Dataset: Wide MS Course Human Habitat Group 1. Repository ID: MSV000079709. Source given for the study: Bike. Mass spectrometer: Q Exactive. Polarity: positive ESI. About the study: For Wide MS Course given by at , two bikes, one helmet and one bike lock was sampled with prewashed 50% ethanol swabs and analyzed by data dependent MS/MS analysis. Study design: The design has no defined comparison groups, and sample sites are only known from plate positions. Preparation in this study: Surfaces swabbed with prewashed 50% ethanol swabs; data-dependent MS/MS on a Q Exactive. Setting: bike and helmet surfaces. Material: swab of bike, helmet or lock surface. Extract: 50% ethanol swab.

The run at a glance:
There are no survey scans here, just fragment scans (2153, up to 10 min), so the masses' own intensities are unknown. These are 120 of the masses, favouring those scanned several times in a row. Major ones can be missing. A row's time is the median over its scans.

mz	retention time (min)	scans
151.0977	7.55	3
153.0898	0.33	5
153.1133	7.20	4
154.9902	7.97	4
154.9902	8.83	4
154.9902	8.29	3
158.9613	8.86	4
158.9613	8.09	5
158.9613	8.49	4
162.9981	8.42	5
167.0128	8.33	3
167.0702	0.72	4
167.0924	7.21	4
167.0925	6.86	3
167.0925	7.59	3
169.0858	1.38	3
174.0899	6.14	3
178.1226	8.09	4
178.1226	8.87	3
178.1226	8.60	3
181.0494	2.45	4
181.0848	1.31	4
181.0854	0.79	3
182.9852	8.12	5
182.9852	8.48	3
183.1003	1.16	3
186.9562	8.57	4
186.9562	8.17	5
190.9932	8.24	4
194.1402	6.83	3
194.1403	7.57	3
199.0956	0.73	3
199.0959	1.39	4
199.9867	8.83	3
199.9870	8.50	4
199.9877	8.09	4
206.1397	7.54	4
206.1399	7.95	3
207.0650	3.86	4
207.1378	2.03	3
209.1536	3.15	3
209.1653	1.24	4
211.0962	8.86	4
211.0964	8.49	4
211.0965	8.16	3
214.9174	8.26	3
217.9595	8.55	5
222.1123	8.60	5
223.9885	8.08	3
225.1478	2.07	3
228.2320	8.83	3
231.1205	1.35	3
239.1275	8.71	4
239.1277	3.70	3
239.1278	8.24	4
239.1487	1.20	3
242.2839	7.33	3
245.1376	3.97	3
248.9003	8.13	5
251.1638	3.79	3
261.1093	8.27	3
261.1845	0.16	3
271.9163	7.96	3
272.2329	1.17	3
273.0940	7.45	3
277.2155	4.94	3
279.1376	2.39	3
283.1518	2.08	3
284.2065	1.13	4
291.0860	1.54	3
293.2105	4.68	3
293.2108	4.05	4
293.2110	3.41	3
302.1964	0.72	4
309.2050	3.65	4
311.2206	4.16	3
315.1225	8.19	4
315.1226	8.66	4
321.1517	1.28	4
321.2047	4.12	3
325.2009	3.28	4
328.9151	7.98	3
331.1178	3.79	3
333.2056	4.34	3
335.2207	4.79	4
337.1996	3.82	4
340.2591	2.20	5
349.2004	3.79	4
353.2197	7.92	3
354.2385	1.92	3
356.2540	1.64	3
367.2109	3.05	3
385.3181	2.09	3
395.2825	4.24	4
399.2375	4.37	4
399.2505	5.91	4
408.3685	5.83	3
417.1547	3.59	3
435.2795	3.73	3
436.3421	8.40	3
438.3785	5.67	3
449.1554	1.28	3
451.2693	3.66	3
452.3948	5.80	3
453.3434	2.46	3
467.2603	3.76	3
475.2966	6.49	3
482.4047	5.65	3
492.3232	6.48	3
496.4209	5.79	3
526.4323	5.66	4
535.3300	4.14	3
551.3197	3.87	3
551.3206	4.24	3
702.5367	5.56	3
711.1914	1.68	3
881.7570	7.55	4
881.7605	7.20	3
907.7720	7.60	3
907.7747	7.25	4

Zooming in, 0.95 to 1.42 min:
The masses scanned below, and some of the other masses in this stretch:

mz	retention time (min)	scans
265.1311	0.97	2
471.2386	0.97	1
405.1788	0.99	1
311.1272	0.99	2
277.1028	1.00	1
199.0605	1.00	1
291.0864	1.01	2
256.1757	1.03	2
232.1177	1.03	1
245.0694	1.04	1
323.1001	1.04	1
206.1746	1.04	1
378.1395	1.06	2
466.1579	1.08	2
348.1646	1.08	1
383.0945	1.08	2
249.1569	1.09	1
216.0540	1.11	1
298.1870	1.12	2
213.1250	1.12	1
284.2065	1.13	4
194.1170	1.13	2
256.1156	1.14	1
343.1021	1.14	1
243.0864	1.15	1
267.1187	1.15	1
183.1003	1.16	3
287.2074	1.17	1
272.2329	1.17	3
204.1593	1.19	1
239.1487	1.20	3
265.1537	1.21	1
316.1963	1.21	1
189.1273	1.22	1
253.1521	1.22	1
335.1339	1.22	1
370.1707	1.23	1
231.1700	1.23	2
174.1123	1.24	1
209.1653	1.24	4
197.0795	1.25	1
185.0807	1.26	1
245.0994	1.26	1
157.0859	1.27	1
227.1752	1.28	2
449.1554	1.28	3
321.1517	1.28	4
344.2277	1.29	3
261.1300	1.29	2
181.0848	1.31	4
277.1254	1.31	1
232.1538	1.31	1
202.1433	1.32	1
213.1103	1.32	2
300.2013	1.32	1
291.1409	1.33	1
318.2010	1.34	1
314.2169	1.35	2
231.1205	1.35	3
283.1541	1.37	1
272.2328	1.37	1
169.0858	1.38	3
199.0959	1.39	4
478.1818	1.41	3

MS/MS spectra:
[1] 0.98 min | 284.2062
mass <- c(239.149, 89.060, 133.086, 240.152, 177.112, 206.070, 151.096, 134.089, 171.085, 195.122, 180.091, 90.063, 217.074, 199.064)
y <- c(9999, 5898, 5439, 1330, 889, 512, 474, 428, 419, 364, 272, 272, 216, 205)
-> Tentatively 3,6,9,12,15-Pentaoxaheptadecan-1-ol, CCOCCOCCOCCOCCOCCO (C12H26O6, [M+NH4]+).
Peak assignments:
m/z 239.149 C10H23O6+ loss of C2H7N
m/z 151.096 C6H15O4+ loss of C6H15NO2
m/z 133.086 C6H13O3+
m/z 89.060 C4H9O2+
Chance of each structure for C12H26O6 [M+NH4]+:
3,6,9,12,15-Pentaoxaheptadecan-1-ol, CCOCCOCCOCCOCCOCCO: 54%
none of these: 46%

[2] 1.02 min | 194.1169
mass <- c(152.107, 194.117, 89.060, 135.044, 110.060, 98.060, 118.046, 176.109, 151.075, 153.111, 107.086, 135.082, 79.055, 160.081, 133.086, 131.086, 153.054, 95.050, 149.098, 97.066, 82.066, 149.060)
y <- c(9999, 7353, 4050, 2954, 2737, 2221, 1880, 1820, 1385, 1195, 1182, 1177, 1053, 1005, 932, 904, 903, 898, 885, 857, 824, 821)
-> The ion is C11H16NO2+.
Peak assignments:
m/z 194.117 precursor
m/z 152.107 C9H14NO+ loss of C2H2O
m/z 151.075 C9H11O2+ loss of C2H5N
m/z 149.060 C9H9O2+ loss of C2H7N
m/z 135.044 C8H7O2+ loss of C3H9N
m/z 131.086 C10H11+ loss of CH5NO2
m/z 110.060 C6H8NO+ loss of C5H8O
m/z 107.086 C8H11+ loss of C3H5NO2
m/z 98.060 C5H8NO+ loss of C6H8O
m/z 95.050 C6H7O+ loss of C5H9NO
m/z 82.066 C5H8N+ loss of C6H8O2
m/z 79.055 C6H7+ loss of C5H9NO2

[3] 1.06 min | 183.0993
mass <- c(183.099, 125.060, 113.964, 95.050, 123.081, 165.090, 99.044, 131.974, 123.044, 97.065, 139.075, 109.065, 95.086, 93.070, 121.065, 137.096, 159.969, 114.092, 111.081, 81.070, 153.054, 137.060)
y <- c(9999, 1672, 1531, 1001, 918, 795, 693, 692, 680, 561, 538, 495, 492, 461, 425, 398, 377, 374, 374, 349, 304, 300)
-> Level 4: C6H10N6O | [M+H]+.

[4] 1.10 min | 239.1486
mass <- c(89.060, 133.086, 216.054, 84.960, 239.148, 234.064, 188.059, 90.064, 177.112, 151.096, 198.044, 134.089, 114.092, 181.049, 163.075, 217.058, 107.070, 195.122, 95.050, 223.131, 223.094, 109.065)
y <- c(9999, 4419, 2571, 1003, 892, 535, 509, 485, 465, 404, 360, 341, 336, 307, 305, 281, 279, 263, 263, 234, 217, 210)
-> The ion is C10H23O6+. May be an in-source fragment.
Peak assignments:
m/z 239.148 precursor
m/z 177.112 C8H17O4+ loss of C2H6O2
m/z 151.096 C6H15O4+ loss of C4H8O2
m/z 133.086 C6H13O3+ loss of C4H10O3
m/z 89.060 C4H9O2+ loss of C6H14O4

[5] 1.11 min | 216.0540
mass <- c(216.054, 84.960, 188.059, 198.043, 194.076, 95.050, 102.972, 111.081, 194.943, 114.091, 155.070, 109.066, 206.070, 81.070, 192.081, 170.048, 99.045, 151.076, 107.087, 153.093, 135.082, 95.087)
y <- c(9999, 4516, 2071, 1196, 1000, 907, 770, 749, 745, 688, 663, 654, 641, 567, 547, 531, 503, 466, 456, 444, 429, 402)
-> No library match. No formula scored well. Precursor loses H2O to 198.043, CO to 188.059, CH2O2 to 170.048. Low-mass fragments fit 155.070 C8H11O3+, 151.076 C9H11O2+, 111.081 C7H11O+, 99.045 C5H7O2+, 95.050 C6H7O+, 81.070 C6H9+.

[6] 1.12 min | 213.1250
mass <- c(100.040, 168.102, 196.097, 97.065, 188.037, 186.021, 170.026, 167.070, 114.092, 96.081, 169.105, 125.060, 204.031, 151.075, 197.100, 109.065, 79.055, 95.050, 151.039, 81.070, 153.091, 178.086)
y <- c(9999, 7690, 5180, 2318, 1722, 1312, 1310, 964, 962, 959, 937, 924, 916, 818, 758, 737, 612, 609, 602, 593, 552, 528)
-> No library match. No formula scored well. Low-mass fragments fit 125.060 C7H9O2+, 114.092 C6H12NO+, 109.065 C7H9O+, 100.040 C4H6NO2+, 97.065 C6H9O+, 96.081 C6H10N+, 95.050 C6H7O+, 81.070 C6H9+, 79.055 C6H7+.

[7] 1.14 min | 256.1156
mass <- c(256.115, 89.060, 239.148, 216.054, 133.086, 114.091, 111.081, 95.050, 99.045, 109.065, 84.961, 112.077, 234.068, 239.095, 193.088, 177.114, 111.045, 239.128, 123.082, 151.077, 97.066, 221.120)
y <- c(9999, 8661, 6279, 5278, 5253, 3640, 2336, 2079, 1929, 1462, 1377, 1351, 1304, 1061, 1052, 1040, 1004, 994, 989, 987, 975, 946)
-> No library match. No formula scored well. Low-mass fragments fit 133.086 C6H13O3+, 114.091 C6H12NO+, 111.081 C7H11O+, 99.045 C5H7O2+, 89.060 C4H9O2+. Commonly read as 133.086 (polyethylene glycol unit), 89.060 (polyethylene glycol unit), though other structures fit.

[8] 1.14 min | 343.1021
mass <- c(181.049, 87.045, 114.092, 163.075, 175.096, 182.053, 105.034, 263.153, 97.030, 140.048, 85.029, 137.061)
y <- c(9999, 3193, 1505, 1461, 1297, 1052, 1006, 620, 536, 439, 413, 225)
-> The ion is C15H19O9+.
Peak assignments:
m/z 181.049 C9H9O4+ loss of C6H10O5
m/z 175.096 C8H15O4+ loss of C7H4O5
m/z 163.075 C10H11O2+ loss of C5H8O7
m/z 105.034 C7H5O+
m/z 87.045 C4H7O2+
m/z 85.029 C4H5O2+

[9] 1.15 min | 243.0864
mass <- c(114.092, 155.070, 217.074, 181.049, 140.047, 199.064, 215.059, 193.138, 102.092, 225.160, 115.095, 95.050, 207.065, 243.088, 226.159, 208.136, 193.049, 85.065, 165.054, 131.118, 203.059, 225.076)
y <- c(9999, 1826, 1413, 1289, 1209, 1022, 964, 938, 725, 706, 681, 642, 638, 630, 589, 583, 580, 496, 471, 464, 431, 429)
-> The ion is C11H15O6+. This scan alone may not settle the call. Some main peaks are unassigned, so the spectrum may be mixed.

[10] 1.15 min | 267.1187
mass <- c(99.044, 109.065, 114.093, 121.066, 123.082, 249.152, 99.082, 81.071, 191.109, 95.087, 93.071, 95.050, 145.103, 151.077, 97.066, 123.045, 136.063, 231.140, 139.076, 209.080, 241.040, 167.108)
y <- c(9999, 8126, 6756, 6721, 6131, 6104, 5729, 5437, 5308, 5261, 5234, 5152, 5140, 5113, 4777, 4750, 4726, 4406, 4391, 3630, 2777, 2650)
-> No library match. No formula scored well. Low-mass fragments fit 109.065 C7H9O+, 99.044 C5H7O2+.

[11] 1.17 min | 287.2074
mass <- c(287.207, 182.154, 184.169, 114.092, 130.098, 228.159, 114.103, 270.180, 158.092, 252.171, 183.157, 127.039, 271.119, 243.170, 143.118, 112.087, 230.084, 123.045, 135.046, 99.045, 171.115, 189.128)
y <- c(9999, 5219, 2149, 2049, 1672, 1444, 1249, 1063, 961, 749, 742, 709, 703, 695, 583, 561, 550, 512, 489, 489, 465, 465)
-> Tentative composition C13H27N4O3+.
Peak assignments:
m/z 287.207 precursor
m/z 270.180 C13H24N3O3+ loss of NH3
m/z 252.171 C13H22N3O2+ loss of H2O + NH3
m/z 243.170 C12H23N2O3+ loss of CH4N2
m/z 228.159 C12H22NO3+ loss of CH5N3
m/z 184.169 C11H22NO+ loss of C2H5N3O2
m/z 182.154 C11H20NO+ loss of C2H7N3O2
m/z 158.092 C6H12N3O2+ loss of C7H15NO
m/z 143.118 C7H15N2O+ loss of C6H12N2O2
m/z 130.098 C5H12N3O+ loss of C8H15NO2
m/z 127.039 C6H7O3+ loss of C7H20N4
m/z 114.103 C5H12N3+ loss of C8H15NO3
m/z 114.092 C6H12NO+ loss of C7H15N3O2
m/z 112.087 C5H10N3+ loss of C8H17NO3

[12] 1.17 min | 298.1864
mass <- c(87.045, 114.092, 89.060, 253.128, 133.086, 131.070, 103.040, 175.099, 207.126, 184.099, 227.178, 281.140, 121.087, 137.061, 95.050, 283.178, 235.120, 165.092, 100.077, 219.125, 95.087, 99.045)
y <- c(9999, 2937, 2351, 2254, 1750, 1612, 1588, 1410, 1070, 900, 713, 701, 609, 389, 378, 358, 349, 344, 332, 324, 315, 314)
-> Tentative composition C12H28NO7+.
Peak assignments:
m/z 253.128 C10H21O7+ loss of C2H7N
m/z 207.126 C12H17NO2+•
m/z 133.086 C6H13O3+ loss of C6H15NO4
m/z 131.070 C6H11O3+
m/z 121.087 C5H13O3+ loss of C7H15NO4
m/z 103.040 C4H7O3+
m/z 89.060 C4H9O2+
m/z 87.045 C4H7O2+

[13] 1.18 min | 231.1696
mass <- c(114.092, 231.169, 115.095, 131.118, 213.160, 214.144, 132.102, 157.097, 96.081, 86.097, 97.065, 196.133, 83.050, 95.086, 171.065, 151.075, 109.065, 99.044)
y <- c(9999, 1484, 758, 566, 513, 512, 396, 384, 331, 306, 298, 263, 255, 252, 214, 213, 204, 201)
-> The ion is C11H23N2O3+.
Peak assignments:
m/z 231.169 precursor
m/z 214.144 C11H20NO3+ loss of NH3
m/z 213.160 C11H21N2O2+ loss of H2O
m/z 131.118 C6H15N2O+ loss of C5H8O2
m/z 114.092 C6H12NO+ loss of C5H11NO2
Chance of each structure for C11H22N2O3 [M+H]+:
6-(5-hydroxypentanoylamino)hexanamide, NC(=O)CCCCCNC(=O)CCCCO: 24%
none of these: 76%

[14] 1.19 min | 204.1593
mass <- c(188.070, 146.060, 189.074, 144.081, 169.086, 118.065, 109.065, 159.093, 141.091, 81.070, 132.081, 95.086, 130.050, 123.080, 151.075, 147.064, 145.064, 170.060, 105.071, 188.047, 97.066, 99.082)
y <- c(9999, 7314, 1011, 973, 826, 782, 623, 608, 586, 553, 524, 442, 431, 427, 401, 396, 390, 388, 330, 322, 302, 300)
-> Tentative composition C10H22NO3+. This scan alone may not settle the call. Some main peaks are unassigned, so the spectrum may be mixed.

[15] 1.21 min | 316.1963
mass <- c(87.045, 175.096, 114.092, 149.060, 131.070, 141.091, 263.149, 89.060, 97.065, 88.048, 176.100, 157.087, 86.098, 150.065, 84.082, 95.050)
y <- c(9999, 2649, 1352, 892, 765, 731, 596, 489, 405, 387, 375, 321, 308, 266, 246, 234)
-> Tentative composition C12H30NO8+. Another ion of the same compound would help confirm this.
Peak assignments:
m/z 263.149 C12H23O6+ loss of 2 H2O + NH3
m/z 149.060 C9H9O2+
m/z 141.091 C8H13O2+
m/z 131.070 C6H11O3+
m/z 114.092 C6H12NO+
m/z 97.065 C6H9O+
m/z 89.060 C4H9O2+
m/z 87.045 C4H7O2+

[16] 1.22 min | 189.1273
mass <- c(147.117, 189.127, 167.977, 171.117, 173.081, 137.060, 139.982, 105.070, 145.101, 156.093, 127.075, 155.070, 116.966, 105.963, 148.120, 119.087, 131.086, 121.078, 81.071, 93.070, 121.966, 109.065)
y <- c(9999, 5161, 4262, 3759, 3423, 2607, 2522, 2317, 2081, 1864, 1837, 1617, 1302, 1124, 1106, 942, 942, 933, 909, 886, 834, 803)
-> The ion is C13H17O+.
Peak assignments:
m/z 189.127 precursor
m/z 171.117 C13H15+ loss of H2O
m/z 156.093 C12H12+•
m/z 147.117 C11H15+ loss of C2H2O
m/z 145.101 C11H13+ loss of C2H4O
m/z 131.086 C10H11+ loss of C3H6O
m/z 109.065 C7H9O+ loss of C6H8
m/z 105.070 C8H9+ loss of C5H8O
m/z 93.070 C7H9+ loss of C6H8O
m/z 81.071 C6H9+ loss of C7H8O

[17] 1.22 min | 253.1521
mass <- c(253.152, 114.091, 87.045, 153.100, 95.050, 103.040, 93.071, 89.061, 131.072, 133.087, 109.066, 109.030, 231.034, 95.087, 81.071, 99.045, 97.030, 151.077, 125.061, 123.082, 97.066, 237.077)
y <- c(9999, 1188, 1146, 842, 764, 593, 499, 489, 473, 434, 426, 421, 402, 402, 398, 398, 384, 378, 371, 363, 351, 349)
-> The ion is C11H22N2NaO3+. Another ion of the same compound would help confirm this.

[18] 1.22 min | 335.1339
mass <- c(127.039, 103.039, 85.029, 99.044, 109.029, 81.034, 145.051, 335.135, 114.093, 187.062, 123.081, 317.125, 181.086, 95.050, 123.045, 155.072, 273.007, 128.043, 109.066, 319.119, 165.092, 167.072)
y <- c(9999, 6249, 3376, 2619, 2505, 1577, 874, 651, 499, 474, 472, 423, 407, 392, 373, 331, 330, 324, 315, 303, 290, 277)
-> Ion C14H23O9+, likely [M+H]+ of C14H22O9; structure open.
Peak assignments:
m/z 335.135 precursor
m/z 181.086 C10H13O3+ loss of C4H10O6
m/z 127.039 C6H7O3+
m/z 109.029 C6H5O2+
m/z 103.039 C4H7O3+
m/z 99.044 C5H7O2+
m/z 85.029 C4H5O2+
m/z 81.034 C5H5O+

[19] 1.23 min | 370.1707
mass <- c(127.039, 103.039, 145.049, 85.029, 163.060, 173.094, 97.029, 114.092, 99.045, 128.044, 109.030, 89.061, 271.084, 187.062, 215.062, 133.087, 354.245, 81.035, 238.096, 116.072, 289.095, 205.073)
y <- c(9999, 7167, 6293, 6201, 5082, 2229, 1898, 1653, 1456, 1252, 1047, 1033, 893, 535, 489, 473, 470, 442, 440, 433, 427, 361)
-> Ion C14H28NO10+, likely [M+NH4]+ of C14H24O10; structure open.
Peak assignments:
m/z 163.060 C6H11O5+
m/z 145.049 C6H9O4+
m/z 133.087 C6H13O3+
m/z 127.039 C6H7O3+
m/z 103.039 C4H7O3+
m/z 97.029 C5H5O2+
m/z 85.029 C4H5O2+
m/z 81.035 C5H5O+
Chance of each structure for C14H24O10 [M+NH4]+:
CCOC1OC(COC(=O)CC(C)(O)CC(=O)O)C(O)C(O)C1O: 23%
CCOC1OC(CO)C(OC(=O)CC(C)(O)CC(=O)O)C(O)C1O: 7%
none of these: 70%

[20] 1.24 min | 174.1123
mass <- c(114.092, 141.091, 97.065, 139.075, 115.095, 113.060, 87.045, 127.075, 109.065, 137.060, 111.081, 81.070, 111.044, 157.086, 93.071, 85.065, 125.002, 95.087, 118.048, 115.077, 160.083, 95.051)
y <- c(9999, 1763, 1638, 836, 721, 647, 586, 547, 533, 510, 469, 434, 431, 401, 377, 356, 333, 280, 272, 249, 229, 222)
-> The ion is C8H16NO3+.
Peak assignments:
m/z 157.086 C8H13O3+ loss of NH3
m/z 139.075 C8H11O2+ loss of H2O + NH3
m/z 127.075 C7H11O2+ loss of CH5NO
m/z 114.092 C6H12NO+ loss of C2H4O2
m/z 113.060 C6H9O2+ loss of C2H7NO
m/z 111.081 C7H11O+ loss of CH5NO2
m/z 111.044 C6H7O2+
m/z 109.065 C7H9O+
m/z 97.065 C6H9O+ loss of C2H7NO2
m/z 81.070 C6H9+ loss of C2H7NO3

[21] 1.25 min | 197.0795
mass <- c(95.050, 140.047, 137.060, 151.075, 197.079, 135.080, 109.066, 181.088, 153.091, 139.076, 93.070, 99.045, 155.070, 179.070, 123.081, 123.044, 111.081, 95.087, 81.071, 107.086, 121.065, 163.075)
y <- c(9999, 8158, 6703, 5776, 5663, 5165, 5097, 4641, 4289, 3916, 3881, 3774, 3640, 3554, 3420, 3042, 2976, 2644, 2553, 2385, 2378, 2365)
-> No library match. No formula scored well. Precursor loses C2H2O to 155.070, CO2 to 153.091, CH2O2 to 151.075, C2H4O2 to 137.060. Low-mass fragments fit 155.070 C8H11O3+, 123.044 C7H7O2+, 121.065 C8H9O+, 111.081 C7H11O+, 107.086 C8H11+, 99.045 C5H7O2+, 95.050 C6H7O+, 93.070 C7H9+, 81.071 C6H9+.

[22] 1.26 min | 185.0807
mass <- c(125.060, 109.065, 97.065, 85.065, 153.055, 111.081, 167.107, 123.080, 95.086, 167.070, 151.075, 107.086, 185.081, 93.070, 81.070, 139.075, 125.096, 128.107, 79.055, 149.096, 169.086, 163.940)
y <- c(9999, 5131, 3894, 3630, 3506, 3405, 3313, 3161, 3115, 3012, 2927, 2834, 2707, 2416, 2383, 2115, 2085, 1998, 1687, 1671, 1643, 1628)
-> Ion C9H13O4+, likely [M+H]+ of C9H12O4; structure open.
Peak assignments:
m/z 185.081 precursor
m/z 167.070 C9H11O3+ loss of H2O
m/z 153.055 C8H9O3+ loss of CH4O
m/z 139.075 C8H11O2+ loss of CH2O2
m/z 125.060 C7H9O2+ loss of C2H4O2
m/z 111.081 C7H11O+ loss of C2H2O3
m/z 109.065 C7H9O+ loss of C2H4O3
m/z 107.086 C8H11+ loss of CH2O4
m/z 97.065 C6H9O+ loss of C3H4O3
m/z 95.086 C7H11+ loss of C2H2O4
m/z 93.070 C7H9+ loss of C2H4O4
m/z 85.065 C5H9O+ loss of C4H4O3
m/z 81.070 C6H9+ loss of C3H4O4
m/z 79.055 C6H7+ loss of C3H6O4

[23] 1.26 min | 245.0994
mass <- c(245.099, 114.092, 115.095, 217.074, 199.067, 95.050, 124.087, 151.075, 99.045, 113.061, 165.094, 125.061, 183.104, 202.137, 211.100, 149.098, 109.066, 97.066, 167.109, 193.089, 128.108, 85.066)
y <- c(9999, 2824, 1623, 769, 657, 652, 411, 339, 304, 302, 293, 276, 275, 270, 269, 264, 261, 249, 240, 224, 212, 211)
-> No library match. No formula scored well. Low-mass fragments fit 124.087 C6H10N3+, 114.092 C6H12NO+, 95.050 C6H7O+.

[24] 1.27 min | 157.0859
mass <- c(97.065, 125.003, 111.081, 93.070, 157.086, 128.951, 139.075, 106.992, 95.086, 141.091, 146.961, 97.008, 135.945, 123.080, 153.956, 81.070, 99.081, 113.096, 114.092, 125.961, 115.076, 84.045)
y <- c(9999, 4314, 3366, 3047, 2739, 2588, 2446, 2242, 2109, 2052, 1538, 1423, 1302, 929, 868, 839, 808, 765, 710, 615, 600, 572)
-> Ion C8H13O3+, likely [M+H]+ of C8H12O3; structure open.
Peak assignments:
m/z 157.086 precursor
m/z 139.075 C8H11O2+ loss of H2O
m/z 115.076 C6H11O2+ loss of C2H2O
m/z 113.096 C7H13O+ loss of CO2
m/z 111.081 C7H11O+ loss of CH2O2
m/z 99.081 C6H11O+ loss of C2H2O2
m/z 97.065 C6H9O+ loss of C2H4O2
m/z 95.086 C7H11+ loss of CH2O3
m/z 93.070 C7H9+ loss of CH2O2 + H2O
m/z 81.070 C6H9+ loss of C2H4O3

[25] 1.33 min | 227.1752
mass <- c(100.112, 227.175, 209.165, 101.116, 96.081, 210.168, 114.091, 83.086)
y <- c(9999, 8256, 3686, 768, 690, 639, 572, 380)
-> The ion is C12H23N2O2+.
Peak assignments:
m/z 227.175 precursor
m/z 209.165 C12H21N2O+ loss of H2O
m/z 114.091 C6H12NO+ loss of C6H11NO
m/z 100.112 C6H14N+ loss of C6H9NO2
m/z 96.081 C6H10N+ loss of C6H13NO2

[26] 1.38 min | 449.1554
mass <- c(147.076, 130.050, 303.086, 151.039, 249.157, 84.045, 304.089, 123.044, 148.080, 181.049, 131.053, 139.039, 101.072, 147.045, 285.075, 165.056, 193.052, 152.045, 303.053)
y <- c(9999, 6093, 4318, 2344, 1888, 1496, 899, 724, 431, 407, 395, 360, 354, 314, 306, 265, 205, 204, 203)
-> Ion C21H25N2O9+, likely [M+H]+ of C21H24N2O9; structure open.
Peak assignments:
m/z 303.086 C16H15O6+ loss of C5H10N2O3
m/z 181.049 C9H9O4+
m/z 151.039 C8H7O3+
m/z 147.076 C5H11N2O3+
m/z 130.050 C5H8NO3+
m/z 123.044 C7H7O2+
m/z 84.045 C4H6NO+
Chance of each structure for C21H24N2O9 [M+H]+:
NC(=O)CCC(NCc1c(O)cc(O)c2c1OC(c1ccc(O)c(O)c1)C(O)C2)C(=O)O (in silico): 15%
none of these: 85%

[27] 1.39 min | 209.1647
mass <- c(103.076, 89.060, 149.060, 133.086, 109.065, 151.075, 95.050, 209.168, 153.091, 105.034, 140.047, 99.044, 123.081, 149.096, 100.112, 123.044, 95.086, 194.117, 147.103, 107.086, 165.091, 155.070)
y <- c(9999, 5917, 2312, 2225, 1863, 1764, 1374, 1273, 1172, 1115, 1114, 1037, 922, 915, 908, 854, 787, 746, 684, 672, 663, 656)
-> Tentative composition C12H21N2O+. This scan alone may not settle the call. Some main peaks are unassigned, so the spectrum may be mixed.

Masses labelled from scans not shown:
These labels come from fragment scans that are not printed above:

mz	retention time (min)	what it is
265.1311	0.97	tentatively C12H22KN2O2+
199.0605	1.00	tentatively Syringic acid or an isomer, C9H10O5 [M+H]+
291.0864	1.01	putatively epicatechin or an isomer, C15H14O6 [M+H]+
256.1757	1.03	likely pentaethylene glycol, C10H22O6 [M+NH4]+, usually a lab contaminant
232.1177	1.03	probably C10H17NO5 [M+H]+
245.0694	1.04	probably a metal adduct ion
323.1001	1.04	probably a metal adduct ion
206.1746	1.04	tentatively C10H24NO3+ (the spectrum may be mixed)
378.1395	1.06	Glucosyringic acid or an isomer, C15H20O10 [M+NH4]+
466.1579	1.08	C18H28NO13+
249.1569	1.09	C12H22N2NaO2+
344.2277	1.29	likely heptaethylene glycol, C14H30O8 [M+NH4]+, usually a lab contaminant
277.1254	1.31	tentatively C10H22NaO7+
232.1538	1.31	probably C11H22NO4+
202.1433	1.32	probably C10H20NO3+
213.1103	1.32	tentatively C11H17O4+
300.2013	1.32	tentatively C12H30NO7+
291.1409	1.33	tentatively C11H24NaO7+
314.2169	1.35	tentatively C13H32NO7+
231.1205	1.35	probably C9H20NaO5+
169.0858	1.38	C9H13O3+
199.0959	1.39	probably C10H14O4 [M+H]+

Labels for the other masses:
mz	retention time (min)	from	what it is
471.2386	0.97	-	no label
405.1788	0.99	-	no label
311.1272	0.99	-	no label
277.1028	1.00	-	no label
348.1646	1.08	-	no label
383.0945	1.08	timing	probably [M+Na]+ of the molecule that gives 378.1395 (Glucosyringic acid or an isomer)
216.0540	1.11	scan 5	no label
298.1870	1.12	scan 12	tentatively C12H28NO7+
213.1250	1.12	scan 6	no label
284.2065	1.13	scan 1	tentatively 3,6,9,12,15-Pentaoxaheptadecan-1-ol, C12H26O6 [M+NH4]+, usually a lab contaminant
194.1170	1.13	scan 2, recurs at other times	C11H16NO2+ (perhaps background, or a peak's tail)
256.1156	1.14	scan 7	no label
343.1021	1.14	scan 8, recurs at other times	C15H19O9+ (perhaps background, or a peak's tail)
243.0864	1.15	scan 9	probably C11H15O6+ (the spectrum may be mixed)
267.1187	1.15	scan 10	no label
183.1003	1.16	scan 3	probably C6H10N6O [M+H]+
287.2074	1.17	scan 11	tentatively C13H27N4O3+
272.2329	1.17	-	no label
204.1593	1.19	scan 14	tentatively C10H22NO3+ (the spectrum may be mixed)
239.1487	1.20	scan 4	C10H23O6+
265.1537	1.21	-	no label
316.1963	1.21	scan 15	tentatively C12H30NO8+
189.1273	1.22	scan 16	C13H17O+
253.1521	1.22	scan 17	probably C11H22N2NaO3+
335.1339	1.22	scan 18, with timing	probably [M+H-H2O]+ of the molecule that gives 370.1707 (C14H24O10)
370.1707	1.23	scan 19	probably C14H24O10 [M+NH4]+
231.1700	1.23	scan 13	C11H23N2O3+
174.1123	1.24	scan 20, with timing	probably [M+NH4]+ of the molecule that gives 157.0859 (C8H12O3)
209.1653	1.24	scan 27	tentatively C12H21N2O+ (the spectrum may be mixed)
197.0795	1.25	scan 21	no label
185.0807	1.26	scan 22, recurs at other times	probably C9H12O4 [M+H]+ (perhaps background, or a peak's tail)
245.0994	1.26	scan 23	no label
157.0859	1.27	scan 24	probably C8H12O3 [M+H]+
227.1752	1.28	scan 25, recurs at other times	C12H23N2O2+ (perhaps background, or a peak's tail)
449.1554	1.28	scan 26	probably C21H24N2O9 [M+H]+
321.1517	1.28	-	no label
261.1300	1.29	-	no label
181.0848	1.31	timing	probably [M+H-H2O]+ of the molecule that gives 199.0959 (C10H14O4)
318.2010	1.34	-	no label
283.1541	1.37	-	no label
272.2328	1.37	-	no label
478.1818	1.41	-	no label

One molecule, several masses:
- At 1.06 min, 2 masses probably come from one molecule, Glucosyringic acid or an isomer (C15H20O10): 378.1395 [M+NH4]+ and 383.0945 [M+Na]+.
- At 1.23 min, 2 masses probably come from one molecule, C14H24O10: 370.1707 [M+NH4]+ and 335.1339 [M+H-H2O]+.
- At 1.27 min, 2 masses probably come from one molecule, C8H12O3: 157.0859 [M+H]+ and 174.1123 [M+NH4]+.
- At 1.39 min, 2 masses probably come from one molecule, C10H14O4: 199.0959 [M+H]+ and 181.0848 [M+H-H2O]+.